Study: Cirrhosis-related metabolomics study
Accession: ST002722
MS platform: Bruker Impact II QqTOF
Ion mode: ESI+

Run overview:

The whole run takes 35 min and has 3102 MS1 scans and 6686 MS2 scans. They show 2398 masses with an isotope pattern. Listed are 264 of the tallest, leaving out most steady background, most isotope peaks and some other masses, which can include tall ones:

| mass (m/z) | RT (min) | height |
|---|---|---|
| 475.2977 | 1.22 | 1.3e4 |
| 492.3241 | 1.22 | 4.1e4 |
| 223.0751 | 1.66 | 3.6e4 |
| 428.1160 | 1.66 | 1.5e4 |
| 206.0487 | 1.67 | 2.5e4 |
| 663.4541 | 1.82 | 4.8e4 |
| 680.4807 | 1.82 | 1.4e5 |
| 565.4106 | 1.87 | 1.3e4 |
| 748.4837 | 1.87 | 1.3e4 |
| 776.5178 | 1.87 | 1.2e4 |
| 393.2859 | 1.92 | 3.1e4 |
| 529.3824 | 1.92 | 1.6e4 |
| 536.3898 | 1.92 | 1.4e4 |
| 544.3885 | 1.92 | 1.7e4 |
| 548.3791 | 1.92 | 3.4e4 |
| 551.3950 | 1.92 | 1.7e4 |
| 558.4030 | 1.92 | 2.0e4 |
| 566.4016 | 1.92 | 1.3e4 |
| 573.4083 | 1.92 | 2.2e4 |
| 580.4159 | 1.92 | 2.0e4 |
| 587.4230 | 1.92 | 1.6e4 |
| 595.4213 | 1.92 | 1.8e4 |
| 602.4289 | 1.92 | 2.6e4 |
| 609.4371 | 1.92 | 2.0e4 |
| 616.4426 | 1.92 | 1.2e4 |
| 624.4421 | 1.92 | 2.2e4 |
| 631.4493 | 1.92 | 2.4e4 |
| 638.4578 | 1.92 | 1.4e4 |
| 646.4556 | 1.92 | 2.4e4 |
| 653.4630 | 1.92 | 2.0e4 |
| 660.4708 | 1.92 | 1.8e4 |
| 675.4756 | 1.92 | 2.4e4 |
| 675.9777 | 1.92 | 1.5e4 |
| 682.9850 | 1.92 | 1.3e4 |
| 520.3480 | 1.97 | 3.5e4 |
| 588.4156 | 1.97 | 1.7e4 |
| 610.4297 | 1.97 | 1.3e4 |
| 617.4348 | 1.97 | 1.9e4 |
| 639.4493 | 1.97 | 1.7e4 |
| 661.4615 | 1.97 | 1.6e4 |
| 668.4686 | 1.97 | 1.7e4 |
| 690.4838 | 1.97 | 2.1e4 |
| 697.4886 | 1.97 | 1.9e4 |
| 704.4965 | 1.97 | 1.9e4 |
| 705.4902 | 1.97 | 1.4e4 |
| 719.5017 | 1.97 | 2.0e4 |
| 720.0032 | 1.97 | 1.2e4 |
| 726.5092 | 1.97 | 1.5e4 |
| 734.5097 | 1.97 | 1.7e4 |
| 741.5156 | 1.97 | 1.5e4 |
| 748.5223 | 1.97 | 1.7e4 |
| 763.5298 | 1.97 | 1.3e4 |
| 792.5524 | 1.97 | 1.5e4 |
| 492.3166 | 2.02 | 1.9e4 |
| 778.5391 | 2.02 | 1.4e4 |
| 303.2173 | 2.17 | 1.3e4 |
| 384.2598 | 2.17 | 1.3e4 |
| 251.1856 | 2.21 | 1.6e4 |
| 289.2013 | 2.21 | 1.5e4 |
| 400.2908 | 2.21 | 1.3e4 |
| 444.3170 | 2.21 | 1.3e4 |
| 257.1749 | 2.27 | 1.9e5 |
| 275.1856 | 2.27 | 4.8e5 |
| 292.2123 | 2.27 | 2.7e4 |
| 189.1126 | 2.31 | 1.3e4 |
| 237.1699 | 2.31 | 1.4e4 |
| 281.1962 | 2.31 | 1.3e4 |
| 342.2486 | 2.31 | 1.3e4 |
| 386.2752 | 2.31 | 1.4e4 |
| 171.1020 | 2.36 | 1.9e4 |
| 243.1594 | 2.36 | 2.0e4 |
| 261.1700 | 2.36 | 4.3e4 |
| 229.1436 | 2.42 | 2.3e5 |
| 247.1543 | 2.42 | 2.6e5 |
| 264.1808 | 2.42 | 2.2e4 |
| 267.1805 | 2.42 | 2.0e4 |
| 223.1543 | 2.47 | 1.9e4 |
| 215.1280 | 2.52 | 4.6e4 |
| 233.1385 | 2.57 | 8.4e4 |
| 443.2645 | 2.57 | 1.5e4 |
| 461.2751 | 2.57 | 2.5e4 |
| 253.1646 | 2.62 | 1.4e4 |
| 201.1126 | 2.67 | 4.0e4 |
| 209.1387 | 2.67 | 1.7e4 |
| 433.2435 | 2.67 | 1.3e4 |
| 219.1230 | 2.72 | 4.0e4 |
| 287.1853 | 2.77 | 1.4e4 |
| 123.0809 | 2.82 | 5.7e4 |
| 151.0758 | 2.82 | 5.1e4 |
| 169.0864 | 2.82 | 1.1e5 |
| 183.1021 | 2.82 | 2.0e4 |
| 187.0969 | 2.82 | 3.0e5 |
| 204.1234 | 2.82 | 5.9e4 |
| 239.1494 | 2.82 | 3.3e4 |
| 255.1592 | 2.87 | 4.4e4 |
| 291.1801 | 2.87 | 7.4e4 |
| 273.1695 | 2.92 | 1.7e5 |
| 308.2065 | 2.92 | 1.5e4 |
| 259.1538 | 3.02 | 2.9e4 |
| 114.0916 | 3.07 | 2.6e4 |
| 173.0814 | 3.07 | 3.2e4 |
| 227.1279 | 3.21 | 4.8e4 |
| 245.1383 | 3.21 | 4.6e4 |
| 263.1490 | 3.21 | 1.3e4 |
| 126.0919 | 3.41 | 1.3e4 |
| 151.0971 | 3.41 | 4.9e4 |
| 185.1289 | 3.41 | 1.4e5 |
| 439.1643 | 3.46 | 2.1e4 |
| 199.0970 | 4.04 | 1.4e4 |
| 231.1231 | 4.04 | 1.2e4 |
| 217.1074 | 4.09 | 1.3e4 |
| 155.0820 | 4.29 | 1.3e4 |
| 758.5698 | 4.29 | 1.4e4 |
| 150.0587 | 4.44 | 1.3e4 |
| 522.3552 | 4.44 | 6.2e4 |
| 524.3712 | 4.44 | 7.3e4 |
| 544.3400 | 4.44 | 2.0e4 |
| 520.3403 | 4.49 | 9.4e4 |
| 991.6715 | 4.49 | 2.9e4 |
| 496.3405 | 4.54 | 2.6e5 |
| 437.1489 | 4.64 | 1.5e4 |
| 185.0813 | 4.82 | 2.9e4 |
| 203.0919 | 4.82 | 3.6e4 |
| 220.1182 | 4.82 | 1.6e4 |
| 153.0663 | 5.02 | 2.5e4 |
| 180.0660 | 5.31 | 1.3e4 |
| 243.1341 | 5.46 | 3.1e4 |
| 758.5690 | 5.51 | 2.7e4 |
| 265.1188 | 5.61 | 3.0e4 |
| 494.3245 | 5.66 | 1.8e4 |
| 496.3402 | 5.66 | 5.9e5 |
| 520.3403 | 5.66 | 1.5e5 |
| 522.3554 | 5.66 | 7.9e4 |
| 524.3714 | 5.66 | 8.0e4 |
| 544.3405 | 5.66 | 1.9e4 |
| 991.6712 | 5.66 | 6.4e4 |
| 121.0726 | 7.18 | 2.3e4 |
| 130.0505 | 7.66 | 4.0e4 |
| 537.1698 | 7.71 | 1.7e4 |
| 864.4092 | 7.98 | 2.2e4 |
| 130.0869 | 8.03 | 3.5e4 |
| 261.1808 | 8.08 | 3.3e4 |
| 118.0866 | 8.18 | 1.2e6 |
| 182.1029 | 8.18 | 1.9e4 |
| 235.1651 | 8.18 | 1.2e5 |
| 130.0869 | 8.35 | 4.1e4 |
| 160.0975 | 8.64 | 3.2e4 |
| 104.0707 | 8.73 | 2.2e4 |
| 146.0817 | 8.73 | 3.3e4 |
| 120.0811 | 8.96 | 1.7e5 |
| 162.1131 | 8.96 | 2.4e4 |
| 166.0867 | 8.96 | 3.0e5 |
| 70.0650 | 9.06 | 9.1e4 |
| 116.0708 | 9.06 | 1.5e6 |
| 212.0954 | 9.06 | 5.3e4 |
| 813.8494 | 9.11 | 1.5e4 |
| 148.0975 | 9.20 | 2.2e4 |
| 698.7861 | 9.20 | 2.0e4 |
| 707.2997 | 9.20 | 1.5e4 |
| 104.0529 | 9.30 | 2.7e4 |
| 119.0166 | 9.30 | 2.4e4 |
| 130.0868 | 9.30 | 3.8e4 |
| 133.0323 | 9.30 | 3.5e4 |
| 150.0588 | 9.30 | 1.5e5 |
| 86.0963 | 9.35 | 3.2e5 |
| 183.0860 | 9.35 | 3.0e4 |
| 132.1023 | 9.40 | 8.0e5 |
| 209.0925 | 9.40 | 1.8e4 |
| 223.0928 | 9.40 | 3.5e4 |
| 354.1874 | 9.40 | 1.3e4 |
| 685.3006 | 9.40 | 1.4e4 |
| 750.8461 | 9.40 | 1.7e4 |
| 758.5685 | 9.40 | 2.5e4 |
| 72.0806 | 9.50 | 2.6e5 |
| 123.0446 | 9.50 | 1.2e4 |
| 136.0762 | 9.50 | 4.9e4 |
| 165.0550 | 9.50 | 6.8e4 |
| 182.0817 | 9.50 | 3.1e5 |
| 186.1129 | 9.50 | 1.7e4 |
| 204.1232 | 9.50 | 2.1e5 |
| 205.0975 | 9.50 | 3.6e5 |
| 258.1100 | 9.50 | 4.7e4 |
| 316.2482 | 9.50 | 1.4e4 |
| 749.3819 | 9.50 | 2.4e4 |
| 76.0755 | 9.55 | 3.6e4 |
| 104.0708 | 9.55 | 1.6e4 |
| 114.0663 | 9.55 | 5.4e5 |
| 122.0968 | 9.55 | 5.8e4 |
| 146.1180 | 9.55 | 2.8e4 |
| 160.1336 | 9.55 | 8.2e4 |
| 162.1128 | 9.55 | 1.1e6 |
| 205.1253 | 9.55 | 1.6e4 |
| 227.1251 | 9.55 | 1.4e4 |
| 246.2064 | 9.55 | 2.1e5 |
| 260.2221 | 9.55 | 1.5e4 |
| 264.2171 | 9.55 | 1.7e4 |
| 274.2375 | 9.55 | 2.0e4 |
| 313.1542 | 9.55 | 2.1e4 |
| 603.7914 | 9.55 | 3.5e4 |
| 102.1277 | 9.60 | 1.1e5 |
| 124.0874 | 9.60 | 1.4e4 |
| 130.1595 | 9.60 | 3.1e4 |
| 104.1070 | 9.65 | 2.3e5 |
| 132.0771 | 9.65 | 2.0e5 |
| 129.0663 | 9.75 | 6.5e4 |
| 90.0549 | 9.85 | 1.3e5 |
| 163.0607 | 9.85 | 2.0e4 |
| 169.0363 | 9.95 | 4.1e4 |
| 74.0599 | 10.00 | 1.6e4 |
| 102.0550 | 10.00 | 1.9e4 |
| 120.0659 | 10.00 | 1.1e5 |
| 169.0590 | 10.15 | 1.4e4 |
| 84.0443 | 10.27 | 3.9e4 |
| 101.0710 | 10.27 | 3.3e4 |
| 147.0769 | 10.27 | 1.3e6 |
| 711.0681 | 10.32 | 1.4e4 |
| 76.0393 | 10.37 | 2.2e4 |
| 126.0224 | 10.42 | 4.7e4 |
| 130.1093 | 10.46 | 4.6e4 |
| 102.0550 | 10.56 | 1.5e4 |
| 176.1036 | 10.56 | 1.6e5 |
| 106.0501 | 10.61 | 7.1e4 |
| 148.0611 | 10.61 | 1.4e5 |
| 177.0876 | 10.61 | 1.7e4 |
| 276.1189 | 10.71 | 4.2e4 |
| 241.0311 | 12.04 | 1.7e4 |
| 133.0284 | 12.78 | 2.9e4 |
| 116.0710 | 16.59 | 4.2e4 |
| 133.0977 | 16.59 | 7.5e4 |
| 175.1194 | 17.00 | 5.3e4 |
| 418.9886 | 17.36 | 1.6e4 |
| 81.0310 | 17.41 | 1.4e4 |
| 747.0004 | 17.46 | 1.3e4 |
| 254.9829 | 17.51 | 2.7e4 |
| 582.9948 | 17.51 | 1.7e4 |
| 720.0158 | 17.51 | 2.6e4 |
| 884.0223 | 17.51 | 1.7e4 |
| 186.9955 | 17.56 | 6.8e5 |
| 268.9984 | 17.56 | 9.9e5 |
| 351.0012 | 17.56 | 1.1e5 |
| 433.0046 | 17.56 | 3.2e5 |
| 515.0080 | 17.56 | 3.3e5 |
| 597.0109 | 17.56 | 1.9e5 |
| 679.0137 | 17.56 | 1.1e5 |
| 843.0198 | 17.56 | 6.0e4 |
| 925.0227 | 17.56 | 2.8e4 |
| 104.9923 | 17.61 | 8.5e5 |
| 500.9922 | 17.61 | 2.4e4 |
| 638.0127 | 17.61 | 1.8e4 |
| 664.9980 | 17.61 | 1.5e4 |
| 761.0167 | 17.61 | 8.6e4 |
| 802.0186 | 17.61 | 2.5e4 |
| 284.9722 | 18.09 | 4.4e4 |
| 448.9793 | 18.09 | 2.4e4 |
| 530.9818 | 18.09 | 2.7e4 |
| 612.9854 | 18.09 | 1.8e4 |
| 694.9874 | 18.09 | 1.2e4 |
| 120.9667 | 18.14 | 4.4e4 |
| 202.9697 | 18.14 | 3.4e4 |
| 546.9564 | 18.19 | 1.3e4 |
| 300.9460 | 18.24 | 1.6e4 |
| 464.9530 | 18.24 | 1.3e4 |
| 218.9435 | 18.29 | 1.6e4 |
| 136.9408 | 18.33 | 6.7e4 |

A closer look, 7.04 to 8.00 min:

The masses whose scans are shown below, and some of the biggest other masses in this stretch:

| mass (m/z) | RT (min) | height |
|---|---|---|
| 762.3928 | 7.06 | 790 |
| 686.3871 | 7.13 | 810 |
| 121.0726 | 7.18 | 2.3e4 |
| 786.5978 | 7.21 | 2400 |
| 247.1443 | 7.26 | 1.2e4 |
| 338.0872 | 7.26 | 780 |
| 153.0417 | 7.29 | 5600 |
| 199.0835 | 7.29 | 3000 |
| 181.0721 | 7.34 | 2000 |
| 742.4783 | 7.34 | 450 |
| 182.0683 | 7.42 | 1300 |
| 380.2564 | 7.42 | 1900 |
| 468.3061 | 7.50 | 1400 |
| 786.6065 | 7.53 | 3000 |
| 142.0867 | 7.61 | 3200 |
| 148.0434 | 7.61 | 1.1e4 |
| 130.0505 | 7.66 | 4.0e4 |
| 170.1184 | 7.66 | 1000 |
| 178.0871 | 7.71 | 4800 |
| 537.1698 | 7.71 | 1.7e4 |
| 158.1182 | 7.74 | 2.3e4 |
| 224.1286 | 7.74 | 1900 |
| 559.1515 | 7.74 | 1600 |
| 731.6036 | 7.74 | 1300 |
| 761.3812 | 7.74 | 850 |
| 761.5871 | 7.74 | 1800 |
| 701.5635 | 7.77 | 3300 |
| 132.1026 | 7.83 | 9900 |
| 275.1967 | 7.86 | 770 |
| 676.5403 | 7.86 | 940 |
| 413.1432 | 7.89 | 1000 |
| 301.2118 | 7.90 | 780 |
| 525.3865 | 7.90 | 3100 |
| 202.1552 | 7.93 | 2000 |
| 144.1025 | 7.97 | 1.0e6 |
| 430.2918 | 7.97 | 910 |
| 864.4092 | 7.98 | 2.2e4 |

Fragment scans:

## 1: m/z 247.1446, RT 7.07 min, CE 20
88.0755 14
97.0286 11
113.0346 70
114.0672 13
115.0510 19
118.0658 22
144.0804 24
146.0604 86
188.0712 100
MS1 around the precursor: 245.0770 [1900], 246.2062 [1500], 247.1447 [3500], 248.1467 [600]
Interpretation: The ion is C14H19N2O2+.
Assigned peaks:
- m/z 88.0755 C4H10NO+
- m/z 97.0286 C5H5O2+
- m/z 113.0346 C4H5N2O2+
- m/z 115.0510 C4H7N2O2+
- m/z 118.0658 C8H8N+
- m/z 144.0804 C10H10N+
- m/z 146.0604 C9H8NO+
- m/z 188.0712 C11H10NO2+ (loss of C3H9N)

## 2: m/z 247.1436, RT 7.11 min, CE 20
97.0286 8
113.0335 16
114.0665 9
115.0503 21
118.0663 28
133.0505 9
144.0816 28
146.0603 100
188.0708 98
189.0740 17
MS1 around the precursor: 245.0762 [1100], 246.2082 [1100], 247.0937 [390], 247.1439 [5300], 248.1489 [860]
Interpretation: The ion is C14H19N2O2+. Class: Carboxylic acids and derivatives.
Assigned peaks:
- m/z 97.0286 C5H5O2+
- m/z 113.0335 C4H5N2O2+
- m/z 115.0503 C4H7N2O2+
- m/z 118.0663 C8H8N+
- m/z 144.0816 C10H10N+
- m/z 146.0603 C9H8NO+
- m/z 188.0708 C11H10NO2+ (loss of C3H9N)

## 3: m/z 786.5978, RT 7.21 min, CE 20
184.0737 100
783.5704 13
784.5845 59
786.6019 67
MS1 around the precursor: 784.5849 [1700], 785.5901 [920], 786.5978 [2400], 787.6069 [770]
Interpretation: The ion is C44H85NO8P+. A better scan would help confirm this.
Assigned peaks:
- m/z 184.0737 C5H15NO4P+
- m/z 786.6019 C44H85NO8P+ precursor

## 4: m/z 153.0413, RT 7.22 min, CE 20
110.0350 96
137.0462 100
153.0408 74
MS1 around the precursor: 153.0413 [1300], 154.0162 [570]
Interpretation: The ion is C5H5N4O2+. A better scan would help confirm this.

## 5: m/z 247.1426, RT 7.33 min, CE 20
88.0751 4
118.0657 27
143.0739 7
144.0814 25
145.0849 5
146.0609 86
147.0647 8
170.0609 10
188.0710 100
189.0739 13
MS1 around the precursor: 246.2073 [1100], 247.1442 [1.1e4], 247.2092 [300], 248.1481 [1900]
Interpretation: The ion is C14H19N2O2+. Class: Carboxylic acids and derivatives.
Assigned peaks:
- m/z 88.0751 C4H10NO+
- m/z 118.0657 C8H8N+
- m/z 144.0814 C10H10N+
- m/z 146.0609 C9H8NO+
- m/z 170.0609 C11H8NO+
- m/z 188.0710 C11H10NO2+ (loss of C3H9N)

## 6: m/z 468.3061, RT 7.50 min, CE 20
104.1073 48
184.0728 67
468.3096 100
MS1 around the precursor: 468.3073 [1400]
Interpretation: The ion is C22H47NO7P+.
Assigned peaks:
- m/z 104.1073 C5H14NO+
- m/z 184.0728 C5H15NO4P+
- m/z 468.3096 C22H47NO7P+ precursor

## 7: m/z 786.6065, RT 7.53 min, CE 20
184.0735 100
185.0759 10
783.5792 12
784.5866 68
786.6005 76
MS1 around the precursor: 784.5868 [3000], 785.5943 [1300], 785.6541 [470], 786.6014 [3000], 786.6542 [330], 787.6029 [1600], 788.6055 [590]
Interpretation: The ion is C44H85NO8P+. A better scan would help confirm this.
Assigned peaks:
- m/z 184.0735 C5H15NO4P+
- m/z 786.6005 C44H85NO8P+ precursor

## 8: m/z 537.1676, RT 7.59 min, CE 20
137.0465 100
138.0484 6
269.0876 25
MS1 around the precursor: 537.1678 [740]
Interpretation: The ion is C20H25N8O10+.
Assigned peaks:
- m/z 137.0465 C5H5N4O+

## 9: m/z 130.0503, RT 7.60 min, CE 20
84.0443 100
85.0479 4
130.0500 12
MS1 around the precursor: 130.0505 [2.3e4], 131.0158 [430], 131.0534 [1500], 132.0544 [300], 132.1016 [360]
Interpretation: C5H8NO3+; most likely C5H7NO3 as [M+H]+. No structure assigned. Class: Carboxylic acids and derivatives.
Possible structures for C5H7NO3 [M+H]+ (probability):
- Pyroglutamic acid, O=C1CCC(C(=O)O)N1 0.22
- 4-hydroxy-2,3-dihydro-1H-pyrrole-2-carboxylic acid, O=C(O)C1CC(O)=CN1 0.07
- 3,4-dihydro-2H-1,4-oxazine-3-carboxylic acid, O=C(O)C1COC=CN1 0.05
- other 0.66
Assigned peaks:
- m/z 84.0443 C4H6NO+ (loss of CH2O2)
- m/z 130.0500 C5H8NO3+ precursor

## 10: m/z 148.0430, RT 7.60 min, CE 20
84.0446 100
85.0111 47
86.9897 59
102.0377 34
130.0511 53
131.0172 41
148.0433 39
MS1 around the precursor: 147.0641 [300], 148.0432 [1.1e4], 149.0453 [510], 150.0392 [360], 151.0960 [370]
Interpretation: C5H10NO2S+; most likely C5H9NO2S as [M+H]+. No structure assigned. Class: Carboxylic acids and derivatives.
Assigned peaks:
- m/z 84.0446 C4H6NO+ (loss of CH4OS)
- m/z 85.0111 C4H5S+ (loss of CH5NO2)
- m/z 86.9897 C3H3OS+ (loss of C2H7NO)
- m/z 102.0377 C4H8NS+ (loss of CH2O2)
- m/z 131.0172 C5H7O2S+ (loss of NH3)
- m/z 148.0433 C5H10NO2S+ precursor

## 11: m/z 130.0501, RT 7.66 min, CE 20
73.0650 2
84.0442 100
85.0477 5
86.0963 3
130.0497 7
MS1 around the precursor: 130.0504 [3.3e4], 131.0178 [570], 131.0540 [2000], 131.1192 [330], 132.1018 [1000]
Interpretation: C5H8NO3+; most likely C5H7NO3 as [M+H]+. No structure assigned.
Possible structures for C5H7NO3 [M+H]+ (probability):
- Pyroglutamic acid, O=C1CCC(C(=O)O)N1 0.22
- 4-hydroxy-2,3-dihydro-1H-pyrrole-2-carboxylic acid, O=C(O)C1CC(O)=CN1 0.07
- 3,4-dihydro-2H-1,4-oxazine-3-carboxylic acid, O=C(O)C1COC=CN1 0.05
- other 0.66
Assigned peaks:
- m/z 84.0442 C4H6NO+ (loss of CH2O2)
- m/z 130.0497 C5H8NO3+ precursor

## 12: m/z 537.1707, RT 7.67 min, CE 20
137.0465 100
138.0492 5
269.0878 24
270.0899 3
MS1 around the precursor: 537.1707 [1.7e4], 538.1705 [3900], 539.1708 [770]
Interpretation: The ion is C20H25N8O10+.
Assigned peaks:
- m/z 137.0465 C5H5N4O+

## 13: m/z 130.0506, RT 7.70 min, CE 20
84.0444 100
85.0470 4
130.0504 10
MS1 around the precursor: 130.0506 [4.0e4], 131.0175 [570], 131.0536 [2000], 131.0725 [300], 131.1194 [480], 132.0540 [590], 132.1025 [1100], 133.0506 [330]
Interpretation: C5H8NO3+; most likely C5H7NO3 as [M+H]+. No structure assigned.
Possible structures (probability):
- Pyroglutamic acid, O=C1CCC(C(=O)O)N1 as [M+H]+ 0.18
- 3,4-dihydro-2H-1,4-oxazine-3-carboxylic acid, O=C(O)C1COC=CN1 as [M+H]+ 0.06
- 4-hydroxy-2,3-dihydro-1H-pyrrole-2-carboxylic acid, O=C(O)C1CC(O)=CN1 as [M+H]+ 0.05
- glutamic acid, NC(CCC(=O)O)C(=O)O as [M+H-H2O]+ 0.05
- other 0.66
Assigned peaks:
- m/z 84.0444 C4H6NO+ (loss of CH2O2)
- m/z 130.0504 C5H8NO3+ precursor

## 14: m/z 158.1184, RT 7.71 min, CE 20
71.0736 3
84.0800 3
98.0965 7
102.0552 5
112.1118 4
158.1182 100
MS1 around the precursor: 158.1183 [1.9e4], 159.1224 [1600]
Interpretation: C8H16NO2+; most likely C8H15NO2 as [M+H]+. No structure assigned.
Assigned peaks:
- m/z 84.0800 C5H10N+ (loss of C3H6O2)
- m/z 98.0965 C6H12N+ (loss of C2H4O2)
- m/z 102.0552 C4H8NO2+ (loss of C4H8)
- m/z 112.1118 C7H14N+ (loss of CH2O2)
- m/z 158.1182 C8H16NO2+ precursor

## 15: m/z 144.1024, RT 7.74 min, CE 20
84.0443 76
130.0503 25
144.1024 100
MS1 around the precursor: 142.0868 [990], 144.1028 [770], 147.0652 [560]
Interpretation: The ion is C7H14NO2+.
Assigned peaks:
- m/z 84.0443 C4H6NO+ (loss of C3H8O)
- m/z 144.1024 C7H14NO2+ precursor

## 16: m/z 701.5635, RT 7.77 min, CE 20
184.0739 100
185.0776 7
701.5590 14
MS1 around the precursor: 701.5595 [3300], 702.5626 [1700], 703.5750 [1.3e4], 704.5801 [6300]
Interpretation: C39H78N2O6P+; most likely C39H77N2O6P as [M+H]+. No structure assigned.
Assigned peaks:
- m/z 184.0739 C5H15NO4P+
- m/z 701.5590 C39H78N2O6P+ precursor

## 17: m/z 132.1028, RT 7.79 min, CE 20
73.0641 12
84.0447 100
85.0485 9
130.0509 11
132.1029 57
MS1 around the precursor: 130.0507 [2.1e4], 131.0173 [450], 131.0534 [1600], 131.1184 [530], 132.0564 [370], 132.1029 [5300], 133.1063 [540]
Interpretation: The ion is C6H14NO2+.
Possible structures for C6H13NO2 [M+H]+ (probability):
- Leucine, CC(C)CC(N)C(=O)O 0.13
- Aminocaproic acid, NCCCCCC(=O)O 0.06
- Isoleucine, CCC(C)C(N)C(=O)O 0.05
- other 0.76
Assigned peaks:
- m/z 73.0641 C4H9O+ (loss of C2H5NO)
- m/z 84.0447 C4H6NO+
- m/z 132.1029 C6H14NO2+ precursor

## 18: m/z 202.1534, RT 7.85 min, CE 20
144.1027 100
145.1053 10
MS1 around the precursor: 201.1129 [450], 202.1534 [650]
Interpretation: The ion is C9H20N3O2+.
Assigned peaks:
- m/z 144.1027 C7H14NO2+ (loss of C2H6N2)

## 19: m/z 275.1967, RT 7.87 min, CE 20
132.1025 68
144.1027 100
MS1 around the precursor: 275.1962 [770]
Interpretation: Ion formula probably C13H27N2O4+.
Assigned peaks:
- m/z 132.1025 C6H14NO2+
- m/z 144.1027 C7H14NO2+

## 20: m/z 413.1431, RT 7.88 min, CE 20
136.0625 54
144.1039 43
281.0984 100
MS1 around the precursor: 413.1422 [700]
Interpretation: Likely N6-Threonylcarbamoyladenosine, CC(O)C(NC(=O)Nc1ncnc2c1ncn2C1OC(CO)C(O)C1O)C(=O)O (C15H20N6O8, [M+H]+).
Possible structures for C15H20N6O8 [M+H]+ (probability):
- N6-Threonylcarbamoyladenosine, CC(O)C(NC(=O)Nc1ncnc2c1ncn2C1OC(CO)C(O)C1O)C(=O)O 0.77
- other 0.23
Assigned peaks:
- m/z 136.0625 C5H6N5+ protonated adenine
- m/z 144.1039 C7H14NO2+

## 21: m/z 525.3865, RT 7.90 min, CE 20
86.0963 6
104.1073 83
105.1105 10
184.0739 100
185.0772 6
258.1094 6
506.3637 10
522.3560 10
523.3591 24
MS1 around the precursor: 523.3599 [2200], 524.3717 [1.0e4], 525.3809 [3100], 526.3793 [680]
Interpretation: By mass alone: 104.1073 C5H14NO+, 86.0963 C5H12N+.

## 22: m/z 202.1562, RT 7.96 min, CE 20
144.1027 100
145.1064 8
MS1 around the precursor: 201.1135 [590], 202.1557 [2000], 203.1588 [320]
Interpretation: The ion is C9H20N3O2+.
Assigned peaks:
- m/z 144.1027 C7H14NO2+ (loss of C2H6N2)

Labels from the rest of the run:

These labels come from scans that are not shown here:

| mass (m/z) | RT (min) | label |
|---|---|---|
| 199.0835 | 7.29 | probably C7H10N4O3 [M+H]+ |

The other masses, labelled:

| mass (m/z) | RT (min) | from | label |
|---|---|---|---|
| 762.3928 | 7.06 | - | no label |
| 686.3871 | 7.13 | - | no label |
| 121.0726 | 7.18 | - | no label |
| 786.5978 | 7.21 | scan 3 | probably C44H85NO8P+ |
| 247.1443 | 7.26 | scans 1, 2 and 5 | C14H19N2O2+ |
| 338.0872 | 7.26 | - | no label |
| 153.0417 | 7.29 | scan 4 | probably C5H5N4O2+ |
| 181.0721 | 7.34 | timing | probably [M+H-H2O]+ of the molecule that gives 199.0835 (C7H10N4O3) |
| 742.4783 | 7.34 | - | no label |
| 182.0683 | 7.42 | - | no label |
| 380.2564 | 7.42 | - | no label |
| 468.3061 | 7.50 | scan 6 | C22H47NO7P+ |
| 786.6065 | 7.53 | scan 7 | probably C44H85NO8P+ |
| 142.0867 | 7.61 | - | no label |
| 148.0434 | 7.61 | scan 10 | probably C5H9NO2S [M+H]+ |
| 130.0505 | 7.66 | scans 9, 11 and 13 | probably C5H7NO3 [M+H]+ |
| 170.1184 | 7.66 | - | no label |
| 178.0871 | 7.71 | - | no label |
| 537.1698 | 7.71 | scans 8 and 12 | C20H25N8O10+ |
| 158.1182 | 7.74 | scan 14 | probably C8H15NO2 [M+H]+ |
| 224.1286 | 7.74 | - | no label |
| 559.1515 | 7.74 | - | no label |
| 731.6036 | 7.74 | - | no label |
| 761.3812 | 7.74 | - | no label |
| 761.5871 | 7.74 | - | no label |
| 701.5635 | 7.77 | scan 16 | probably C39H77N2O6P [M+H]+ |
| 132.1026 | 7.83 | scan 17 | C6H14NO2+ |
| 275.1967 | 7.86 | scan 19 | tentatively C13H27N2O4+ |
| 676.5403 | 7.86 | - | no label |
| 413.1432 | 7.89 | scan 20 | likely N6-Threonylcarbamoyladenosine, C15H20N6O8 [M+H]+ |
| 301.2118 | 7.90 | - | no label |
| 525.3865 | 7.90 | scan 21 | no label |
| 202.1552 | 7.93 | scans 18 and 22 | C9H20N3O2+ |
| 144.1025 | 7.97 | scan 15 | C7H14NO2+ |
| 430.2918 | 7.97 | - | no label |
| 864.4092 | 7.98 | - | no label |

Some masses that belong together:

- At 7.29 min, 2 masses probably come from one molecule, C7H10N4O3: 199.0835 [M+H]+ and 181.0721 [M+H-H2O]+.